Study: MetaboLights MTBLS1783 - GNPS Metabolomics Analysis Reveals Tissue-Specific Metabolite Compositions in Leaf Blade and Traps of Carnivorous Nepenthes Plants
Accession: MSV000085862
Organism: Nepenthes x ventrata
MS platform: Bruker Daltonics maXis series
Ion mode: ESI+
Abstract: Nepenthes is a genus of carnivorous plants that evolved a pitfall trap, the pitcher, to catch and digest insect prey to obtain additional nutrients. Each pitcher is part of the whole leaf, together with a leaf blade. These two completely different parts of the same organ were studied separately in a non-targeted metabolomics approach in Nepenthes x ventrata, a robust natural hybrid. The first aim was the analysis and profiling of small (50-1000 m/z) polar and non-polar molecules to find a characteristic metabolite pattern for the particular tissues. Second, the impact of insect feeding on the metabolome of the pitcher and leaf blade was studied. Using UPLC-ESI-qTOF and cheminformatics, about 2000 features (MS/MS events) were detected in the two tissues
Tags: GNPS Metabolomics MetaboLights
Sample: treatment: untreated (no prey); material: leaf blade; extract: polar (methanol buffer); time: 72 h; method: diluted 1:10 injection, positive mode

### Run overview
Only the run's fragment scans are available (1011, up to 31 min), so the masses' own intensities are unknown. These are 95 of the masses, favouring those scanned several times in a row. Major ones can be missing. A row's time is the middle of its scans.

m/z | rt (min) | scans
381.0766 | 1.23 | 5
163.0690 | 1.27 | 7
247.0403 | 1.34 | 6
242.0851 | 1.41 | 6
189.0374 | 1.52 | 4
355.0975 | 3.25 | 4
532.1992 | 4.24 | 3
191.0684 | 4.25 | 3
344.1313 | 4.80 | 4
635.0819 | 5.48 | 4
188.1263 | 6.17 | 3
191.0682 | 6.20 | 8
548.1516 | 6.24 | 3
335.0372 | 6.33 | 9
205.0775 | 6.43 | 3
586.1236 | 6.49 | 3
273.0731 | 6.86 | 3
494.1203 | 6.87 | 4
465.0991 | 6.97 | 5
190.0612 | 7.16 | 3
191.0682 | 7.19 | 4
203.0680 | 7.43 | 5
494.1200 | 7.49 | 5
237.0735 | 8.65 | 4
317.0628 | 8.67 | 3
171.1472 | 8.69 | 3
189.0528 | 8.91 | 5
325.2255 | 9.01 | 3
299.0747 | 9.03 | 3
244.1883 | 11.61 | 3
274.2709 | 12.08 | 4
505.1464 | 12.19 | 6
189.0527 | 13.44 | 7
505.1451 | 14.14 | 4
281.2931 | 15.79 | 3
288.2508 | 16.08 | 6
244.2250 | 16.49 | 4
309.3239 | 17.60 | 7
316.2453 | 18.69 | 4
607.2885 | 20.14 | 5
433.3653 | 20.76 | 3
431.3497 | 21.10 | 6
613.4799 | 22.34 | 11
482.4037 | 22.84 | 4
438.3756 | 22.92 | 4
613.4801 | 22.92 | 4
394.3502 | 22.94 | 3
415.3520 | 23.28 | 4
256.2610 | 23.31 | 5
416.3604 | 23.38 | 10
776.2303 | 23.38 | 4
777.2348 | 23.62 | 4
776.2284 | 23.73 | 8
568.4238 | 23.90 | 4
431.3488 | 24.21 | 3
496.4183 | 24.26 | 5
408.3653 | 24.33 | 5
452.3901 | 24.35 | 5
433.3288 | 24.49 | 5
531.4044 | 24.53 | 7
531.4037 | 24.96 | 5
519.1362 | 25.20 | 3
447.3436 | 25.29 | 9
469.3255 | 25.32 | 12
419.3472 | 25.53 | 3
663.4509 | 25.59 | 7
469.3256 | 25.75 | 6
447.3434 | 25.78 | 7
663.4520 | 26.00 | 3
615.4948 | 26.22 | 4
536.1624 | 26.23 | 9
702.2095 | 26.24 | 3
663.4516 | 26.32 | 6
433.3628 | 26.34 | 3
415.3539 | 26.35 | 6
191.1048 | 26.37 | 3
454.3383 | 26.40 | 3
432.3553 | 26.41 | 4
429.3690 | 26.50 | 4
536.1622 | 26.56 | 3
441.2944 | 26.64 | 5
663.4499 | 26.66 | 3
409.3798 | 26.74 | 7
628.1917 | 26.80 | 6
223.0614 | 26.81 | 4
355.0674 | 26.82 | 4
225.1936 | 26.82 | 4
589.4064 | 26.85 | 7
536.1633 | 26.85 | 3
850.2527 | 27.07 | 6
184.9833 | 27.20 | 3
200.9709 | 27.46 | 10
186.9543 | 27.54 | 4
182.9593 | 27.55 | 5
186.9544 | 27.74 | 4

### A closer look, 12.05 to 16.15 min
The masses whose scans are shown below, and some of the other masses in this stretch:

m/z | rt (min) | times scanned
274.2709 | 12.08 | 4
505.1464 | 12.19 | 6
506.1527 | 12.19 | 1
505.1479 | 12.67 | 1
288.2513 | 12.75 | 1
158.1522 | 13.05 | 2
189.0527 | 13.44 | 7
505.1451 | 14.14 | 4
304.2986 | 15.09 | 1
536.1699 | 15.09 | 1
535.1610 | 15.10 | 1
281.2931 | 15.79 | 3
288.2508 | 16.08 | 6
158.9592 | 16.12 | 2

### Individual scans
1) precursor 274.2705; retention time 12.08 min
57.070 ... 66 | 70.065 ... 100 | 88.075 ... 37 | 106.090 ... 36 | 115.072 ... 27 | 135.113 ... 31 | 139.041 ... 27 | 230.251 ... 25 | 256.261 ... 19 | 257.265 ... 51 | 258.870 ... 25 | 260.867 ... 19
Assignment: Ion formula probably C16H36NO2+. This scan alone may not settle the call.

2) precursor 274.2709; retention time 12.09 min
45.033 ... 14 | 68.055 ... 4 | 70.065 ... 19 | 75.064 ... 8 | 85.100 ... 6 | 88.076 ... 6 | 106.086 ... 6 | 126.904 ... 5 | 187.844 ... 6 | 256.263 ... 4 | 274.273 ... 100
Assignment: Ion formula probably C16H36NO2+.
Chance of each structure for C16H35NO2 [M+H]+: Lauryldiethanolamine, CCCCCCCCCCCCN(CCO)CCO: 0.28 | other: 0.72
Peak formulas, by exact mass: 45.033 C2H5O+ | 70.065 C4H8N+ | 85.100 C6H13+ | 88.076 C4H10NO+ | 106.086 C4H12NO2+ | 256.263 C16H34NO+ | 274.273 precursor

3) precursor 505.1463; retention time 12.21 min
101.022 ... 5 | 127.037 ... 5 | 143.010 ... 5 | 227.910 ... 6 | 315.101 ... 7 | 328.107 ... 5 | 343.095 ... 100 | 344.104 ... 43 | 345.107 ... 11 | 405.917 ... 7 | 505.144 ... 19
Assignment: Precursor loses C6H10O5 to 343.095. Formula candidates: C26H26NaO9+ 0.17.

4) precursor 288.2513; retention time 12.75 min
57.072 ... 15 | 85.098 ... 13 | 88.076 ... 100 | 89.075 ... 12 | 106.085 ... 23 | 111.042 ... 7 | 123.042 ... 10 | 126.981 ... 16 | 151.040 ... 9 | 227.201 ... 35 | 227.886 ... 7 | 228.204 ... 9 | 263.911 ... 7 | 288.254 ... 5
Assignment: Tentatively Lauryl diethanolamide, CCCCCCCCCCCC(=O)N(CCO)CCO or a related isomer (C16H33NO3, [M+H]+). Class: Fatty Acyls. This scan alone may not settle the call.
Chance of each structure for C16H33NO3 [M+H]+: Lauryl diethanolamide, CCCCCCCCCCCC(=O)N(CCO)CCO: 0.38 | other: 0.62
Peak formulas, by exact mass: 88.076 C4H10NO+ | 106.085 C4H12NO2+ | 227.201 C14H27O2+ | 288.254 precursor

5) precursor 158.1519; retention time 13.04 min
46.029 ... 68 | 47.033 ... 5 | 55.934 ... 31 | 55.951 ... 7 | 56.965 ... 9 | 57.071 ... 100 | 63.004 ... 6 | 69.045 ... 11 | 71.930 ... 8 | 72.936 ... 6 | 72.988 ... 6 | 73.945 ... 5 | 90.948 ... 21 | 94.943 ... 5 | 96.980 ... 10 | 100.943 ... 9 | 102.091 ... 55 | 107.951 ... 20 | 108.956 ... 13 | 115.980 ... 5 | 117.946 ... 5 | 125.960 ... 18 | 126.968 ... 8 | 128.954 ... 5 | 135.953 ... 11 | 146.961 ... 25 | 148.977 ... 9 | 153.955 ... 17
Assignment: C9H20NO+; most likely C9H19NO as [M+H]+. No structure assigned.
Peak formulas, by exact mass: 46.029 CH4NO+ | 57.071 C4H9+ | 102.091 C5H12NO+

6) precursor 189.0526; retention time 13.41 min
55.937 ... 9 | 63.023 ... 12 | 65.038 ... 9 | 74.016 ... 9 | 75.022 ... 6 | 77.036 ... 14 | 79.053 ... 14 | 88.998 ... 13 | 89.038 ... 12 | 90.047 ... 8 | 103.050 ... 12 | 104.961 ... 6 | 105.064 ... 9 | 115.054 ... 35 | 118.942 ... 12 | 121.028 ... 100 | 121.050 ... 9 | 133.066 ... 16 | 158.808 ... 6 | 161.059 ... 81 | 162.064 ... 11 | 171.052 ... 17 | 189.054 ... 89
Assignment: [M+H]+ of C11H8O3; probably Plumbagin, CC1=CC(=O)c2c(O)cccc2C1=O or a near isomer. Class: Naphthalenes.
Chance of each structure for C11H8O3 [M+H]+: Plumbagin, CC1=CC(=O)c2c(O)cccc2C1=O: 0.38 | Isoplumbagin, CC1=CC(=O)c2cccc(O)c2C1=O: 0.07 | other: 0.55
Peak formulas, by exact mass: 63.023 C5H3+ | 65.038 C5H5+ | 89.038 C7H5+ | 115.054 C9H7+ | 121.028 C7H5O2+ | 161.059 C10H9O2+ | 189.054 precursor

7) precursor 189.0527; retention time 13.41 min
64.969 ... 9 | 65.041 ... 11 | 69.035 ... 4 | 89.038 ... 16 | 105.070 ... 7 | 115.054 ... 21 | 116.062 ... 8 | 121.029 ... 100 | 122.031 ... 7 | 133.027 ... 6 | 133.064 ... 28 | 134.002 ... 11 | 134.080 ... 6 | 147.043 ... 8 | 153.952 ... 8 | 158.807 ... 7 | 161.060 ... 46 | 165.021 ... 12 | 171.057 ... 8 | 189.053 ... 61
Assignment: [M+H]+ of C11H8O3; probably Plumbagin, CC1=CC(=O)c2c(O)cccc2C1=O or a near isomer.
Chance of each structure for C11H8O3 [M+H]+: Plumbagin, CC1=CC(=O)c2c(O)cccc2C1=O: 0.38 | Isoplumbagin, CC1=CC(=O)c2cccc(O)c2C1=O: 0.07 | other: 0.55
Peak formulas, by exact mass: 89.038 C7H5+ | 105.070 C8H9+ | 115.054 C9H7+ | 121.029 C7H5O2+ | 133.064 C9H9O+ | 147.043 C9H7O2+ | 161.060 C10H9O2+ | 189.053 precursor

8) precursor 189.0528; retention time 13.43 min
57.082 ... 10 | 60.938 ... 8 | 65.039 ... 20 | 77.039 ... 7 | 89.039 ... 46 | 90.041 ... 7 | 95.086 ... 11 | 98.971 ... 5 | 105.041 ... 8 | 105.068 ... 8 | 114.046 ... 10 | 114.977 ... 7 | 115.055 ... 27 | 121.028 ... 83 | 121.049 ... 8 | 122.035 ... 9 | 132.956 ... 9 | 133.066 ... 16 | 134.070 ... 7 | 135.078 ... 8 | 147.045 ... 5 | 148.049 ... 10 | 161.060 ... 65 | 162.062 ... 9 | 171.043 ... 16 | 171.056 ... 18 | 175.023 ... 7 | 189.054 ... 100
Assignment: C11H9O3+; most likely C11H8O3 as [M+H]+. No structure assigned. This scan alone may not settle the call.
Chance of each structure for C11H8O3 [M+H]+: Plumbagin, CC1=CC(=O)c2c(O)cccc2C1=O: 0.30 | Isoplumbagin, CC1=CC(=O)c2cccc(O)c2C1=O: 0.06 | other: 0.64
Peak formulas, by exact mass: 65.039 C5H5+ | 77.039 C6H5+ | 89.039 C7H5+ | 114.046 C9H6+• | 115.055 C9H7+ | 121.028 C7H5O2+ | 147.045 C9H7O2+ | 161.060 C10H9O2+ | 171.043 C11H7O2+ | 189.054 precursor

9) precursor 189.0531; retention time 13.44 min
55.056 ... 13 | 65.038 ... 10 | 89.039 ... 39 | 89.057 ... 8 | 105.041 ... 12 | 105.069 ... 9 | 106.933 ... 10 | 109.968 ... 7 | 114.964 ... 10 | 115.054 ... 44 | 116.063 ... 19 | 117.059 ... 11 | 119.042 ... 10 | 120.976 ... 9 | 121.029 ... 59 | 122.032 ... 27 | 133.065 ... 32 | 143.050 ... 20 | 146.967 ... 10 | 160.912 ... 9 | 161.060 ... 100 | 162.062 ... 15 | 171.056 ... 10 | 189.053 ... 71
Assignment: [M+H]+ of C11H8O3; probably Plumbagin, CC1=CC(=O)c2c(O)cccc2C1=O or a near isomer.
Chance of each structure for C11H8O3 [M+H]+: Plumbagin, CC1=CC(=O)c2c(O)cccc2C1=O: 0.38 | Isoplumbagin, CC1=CC(=O)c2cccc(O)c2C1=O: 0.07 | other: 0.55
Peak formulas, by exact mass: 65.038 C5H5+ | 89.039 C7H5+ | 105.069 C8H9+ | 115.054 C9H7+ | 116.063 C9H8+• | 121.029 C7H5O2+ | 133.065 C9H9O+ | 161.060 C10H9O2+ | 189.053 precursor

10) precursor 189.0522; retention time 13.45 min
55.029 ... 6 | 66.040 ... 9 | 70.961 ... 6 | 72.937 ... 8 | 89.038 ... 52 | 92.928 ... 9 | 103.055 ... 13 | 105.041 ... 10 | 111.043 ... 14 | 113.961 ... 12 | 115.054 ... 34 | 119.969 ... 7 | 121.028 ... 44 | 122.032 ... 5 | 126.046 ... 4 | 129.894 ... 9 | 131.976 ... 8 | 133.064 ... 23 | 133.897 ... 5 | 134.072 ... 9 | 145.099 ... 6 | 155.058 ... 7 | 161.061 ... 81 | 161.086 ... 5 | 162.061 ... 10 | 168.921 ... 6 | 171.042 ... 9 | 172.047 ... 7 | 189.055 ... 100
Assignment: Ion formula probably C11H9O3+. This scan alone may not settle the call.

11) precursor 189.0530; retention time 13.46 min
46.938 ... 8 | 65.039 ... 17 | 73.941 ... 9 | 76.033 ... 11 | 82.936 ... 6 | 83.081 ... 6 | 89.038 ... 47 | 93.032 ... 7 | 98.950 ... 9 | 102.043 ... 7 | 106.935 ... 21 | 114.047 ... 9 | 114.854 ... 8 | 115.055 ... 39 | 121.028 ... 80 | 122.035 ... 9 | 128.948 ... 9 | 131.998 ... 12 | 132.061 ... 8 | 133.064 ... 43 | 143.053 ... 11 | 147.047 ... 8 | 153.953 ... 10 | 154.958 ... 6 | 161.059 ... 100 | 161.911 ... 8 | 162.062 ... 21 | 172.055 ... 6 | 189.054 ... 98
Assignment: [M+H]+ of C11H8O3; probably Plumbagin, CC1=CC(=O)c2c(O)cccc2C1=O or a near isomer. Class: Naphthalenes.
Chance of each structure for C11H8O3 [M+H]+: Plumbagin, CC1=CC(=O)c2c(O)cccc2C1=O: 0.38 | Isoplumbagin, CC1=CC(=O)c2cccc(O)c2C1=O: 0.07 | other: 0.55
Peak formulas, by exact mass: 65.039 C5H5+ | 89.038 C7H5+ | 115.055 C9H7+ | 121.028 C7H5O2+ | 133.064 C9H9O+ | 161.059 C10H9O2+ | 189.054 precursor

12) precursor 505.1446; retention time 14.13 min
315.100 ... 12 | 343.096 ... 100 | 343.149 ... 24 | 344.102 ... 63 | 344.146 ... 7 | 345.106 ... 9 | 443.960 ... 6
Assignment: C23H25N2O11+; most likely C23H24N2O11 as [M+H]+. No structure assigned. This scan alone may not settle the call.
Chance of each structure for C23H24N2O11 [M+H]+: O=C(O)c1cc(C=CN2CCc3cc(OC4OC(CO)C(O)C(O)C4O)c(O)cc32)cc(C(=O)O)n1: 0.09 | O=C(O)c1cc(C=CN2c3cc(O)c(OC4OC(CO)C(O)C(O)C4O)cc3CC2C(=O)O)ccn1: 0.08 | other: 0.83
Peak formulas, by exact mass: 344.146 C19H22NO5+

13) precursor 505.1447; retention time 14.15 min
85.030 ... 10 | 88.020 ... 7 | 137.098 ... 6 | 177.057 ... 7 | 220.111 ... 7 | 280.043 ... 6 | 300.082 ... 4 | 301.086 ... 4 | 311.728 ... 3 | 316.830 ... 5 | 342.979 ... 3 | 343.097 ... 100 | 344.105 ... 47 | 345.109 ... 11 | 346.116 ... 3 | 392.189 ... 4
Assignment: Composition C23H25N2O11+; not identified further. This scan alone may not settle the call.

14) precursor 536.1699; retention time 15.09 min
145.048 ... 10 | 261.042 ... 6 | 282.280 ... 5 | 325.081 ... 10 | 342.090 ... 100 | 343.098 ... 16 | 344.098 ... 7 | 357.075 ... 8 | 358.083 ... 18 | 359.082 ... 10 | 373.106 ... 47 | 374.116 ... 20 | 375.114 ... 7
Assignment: Precursor loses C6H10O5 to 374.116. Formula candidates: C25H30NO12+ 0.09.

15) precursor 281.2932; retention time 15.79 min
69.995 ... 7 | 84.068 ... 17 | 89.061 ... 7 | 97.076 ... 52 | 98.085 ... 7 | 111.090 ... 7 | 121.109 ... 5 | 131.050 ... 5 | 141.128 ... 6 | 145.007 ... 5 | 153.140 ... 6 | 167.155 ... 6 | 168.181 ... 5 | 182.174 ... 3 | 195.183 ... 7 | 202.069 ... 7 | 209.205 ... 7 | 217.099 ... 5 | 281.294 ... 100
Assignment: Ion formula probably C18H37N2+. This scan alone may not settle the call.
Peak formulas, by exact mass: 97.076 C5H9N2+ | 167.155 C10H19N2+ | 281.294 precursor

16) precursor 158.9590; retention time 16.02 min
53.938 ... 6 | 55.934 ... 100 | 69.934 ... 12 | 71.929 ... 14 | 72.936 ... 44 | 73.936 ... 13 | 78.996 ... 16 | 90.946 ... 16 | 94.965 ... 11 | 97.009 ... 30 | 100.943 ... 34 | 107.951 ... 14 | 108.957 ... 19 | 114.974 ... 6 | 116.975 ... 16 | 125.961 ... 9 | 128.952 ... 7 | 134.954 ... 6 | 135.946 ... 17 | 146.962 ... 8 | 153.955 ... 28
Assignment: Reads as inorganic or metal-containing ion.

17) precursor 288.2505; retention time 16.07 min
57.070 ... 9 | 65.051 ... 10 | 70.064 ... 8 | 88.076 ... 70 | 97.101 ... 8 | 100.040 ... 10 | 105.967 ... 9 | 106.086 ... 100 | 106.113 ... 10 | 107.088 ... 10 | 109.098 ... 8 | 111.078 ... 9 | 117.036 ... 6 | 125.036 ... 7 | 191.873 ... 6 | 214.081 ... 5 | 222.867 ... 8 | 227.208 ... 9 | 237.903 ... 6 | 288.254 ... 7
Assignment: C16H34NO3+; most likely C16H33NO3 as [M+H]+. No structure assigned.
Chance of each structure for C16H33NO3 [M+H]+: Lauryl diethanolamide, CCCCCCCCCCCC(=O)N(CCO)CCO: 0.33 | other: 0.67
Peak formulas, by exact mass: 57.070 C4H9+ | 70.064 C4H8N+ | 88.076 C4H10NO+ | 97.101 C7H13+ | 100.040 C4H6NO2+ | 106.086 C4H12NO2+ | 288.254 precursor

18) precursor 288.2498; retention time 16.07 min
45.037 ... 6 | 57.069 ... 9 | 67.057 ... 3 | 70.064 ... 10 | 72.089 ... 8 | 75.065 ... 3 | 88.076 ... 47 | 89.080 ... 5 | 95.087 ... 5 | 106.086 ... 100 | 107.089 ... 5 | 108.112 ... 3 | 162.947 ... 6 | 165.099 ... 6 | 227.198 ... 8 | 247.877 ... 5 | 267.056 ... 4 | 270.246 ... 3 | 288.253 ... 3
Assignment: Tentatively Lauryl diethanolamide, CCCCCCCCCCCC(=O)N(CCO)CCO or a related isomer (C16H33NO3, [M+H]+). This scan alone may not settle the call.
Peak formulas, by exact mass: 57.069 C4H9+ | 70.064 C4H8N+ | 88.076 C4H10NO+ | 106.086 C4H12NO2+ | 227.198 C14H27O2+ | 288.253 precursor

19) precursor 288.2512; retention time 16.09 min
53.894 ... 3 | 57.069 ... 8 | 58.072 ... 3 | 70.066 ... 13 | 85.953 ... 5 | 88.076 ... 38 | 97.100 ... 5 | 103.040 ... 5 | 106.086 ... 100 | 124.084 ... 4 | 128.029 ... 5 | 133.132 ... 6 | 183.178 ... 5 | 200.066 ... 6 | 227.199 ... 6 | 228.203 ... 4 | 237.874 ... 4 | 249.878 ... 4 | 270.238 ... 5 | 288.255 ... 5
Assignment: Tentatively Lauryl diethanolamide, CCCCCCCCCCCC(=O)N(CCO)CCO or a related isomer (C16H33NO3, [M+H]+). Class: Fatty Acyls. This scan alone may not settle the call.
Peak formulas, by exact mass: 57.069 C4H9+ | 70.066 C4H8N+ | 88.076 C4H10NO+ | 97.100 C7H13+ | 106.086 C4H12NO2+ | 227.199 C14H27O2+ | 288.255 precursor

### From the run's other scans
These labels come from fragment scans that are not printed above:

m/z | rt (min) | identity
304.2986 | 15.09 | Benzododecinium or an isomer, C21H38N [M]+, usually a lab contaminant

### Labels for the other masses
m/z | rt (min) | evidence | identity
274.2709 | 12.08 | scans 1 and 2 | tentatively C16H36NO2+
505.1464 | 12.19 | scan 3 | unknown
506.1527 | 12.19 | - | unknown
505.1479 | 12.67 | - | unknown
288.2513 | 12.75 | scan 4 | tentatively Lauryl diethanolamide or an isomer, C16H33NO3 [M+H]+, usually a lab contaminant
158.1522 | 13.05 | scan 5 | probably C9H19NO [M+H]+
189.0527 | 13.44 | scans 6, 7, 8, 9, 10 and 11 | likely Plumbagin or an isomer, C11H8O3 [M+H]+
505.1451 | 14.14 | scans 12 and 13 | probably C23H24N2O11 [M+H]+
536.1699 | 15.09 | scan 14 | unknown
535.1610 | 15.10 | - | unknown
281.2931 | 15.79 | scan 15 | tentatively C18H37N2+
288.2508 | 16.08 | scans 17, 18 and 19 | tentatively Lauryl diethanolamide or an isomer, C16H33NO3 [M+H]+, usually a lab contaminant
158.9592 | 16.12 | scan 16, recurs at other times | probably an inorganic or metal-containing ion (perhaps background, or a peak's tail)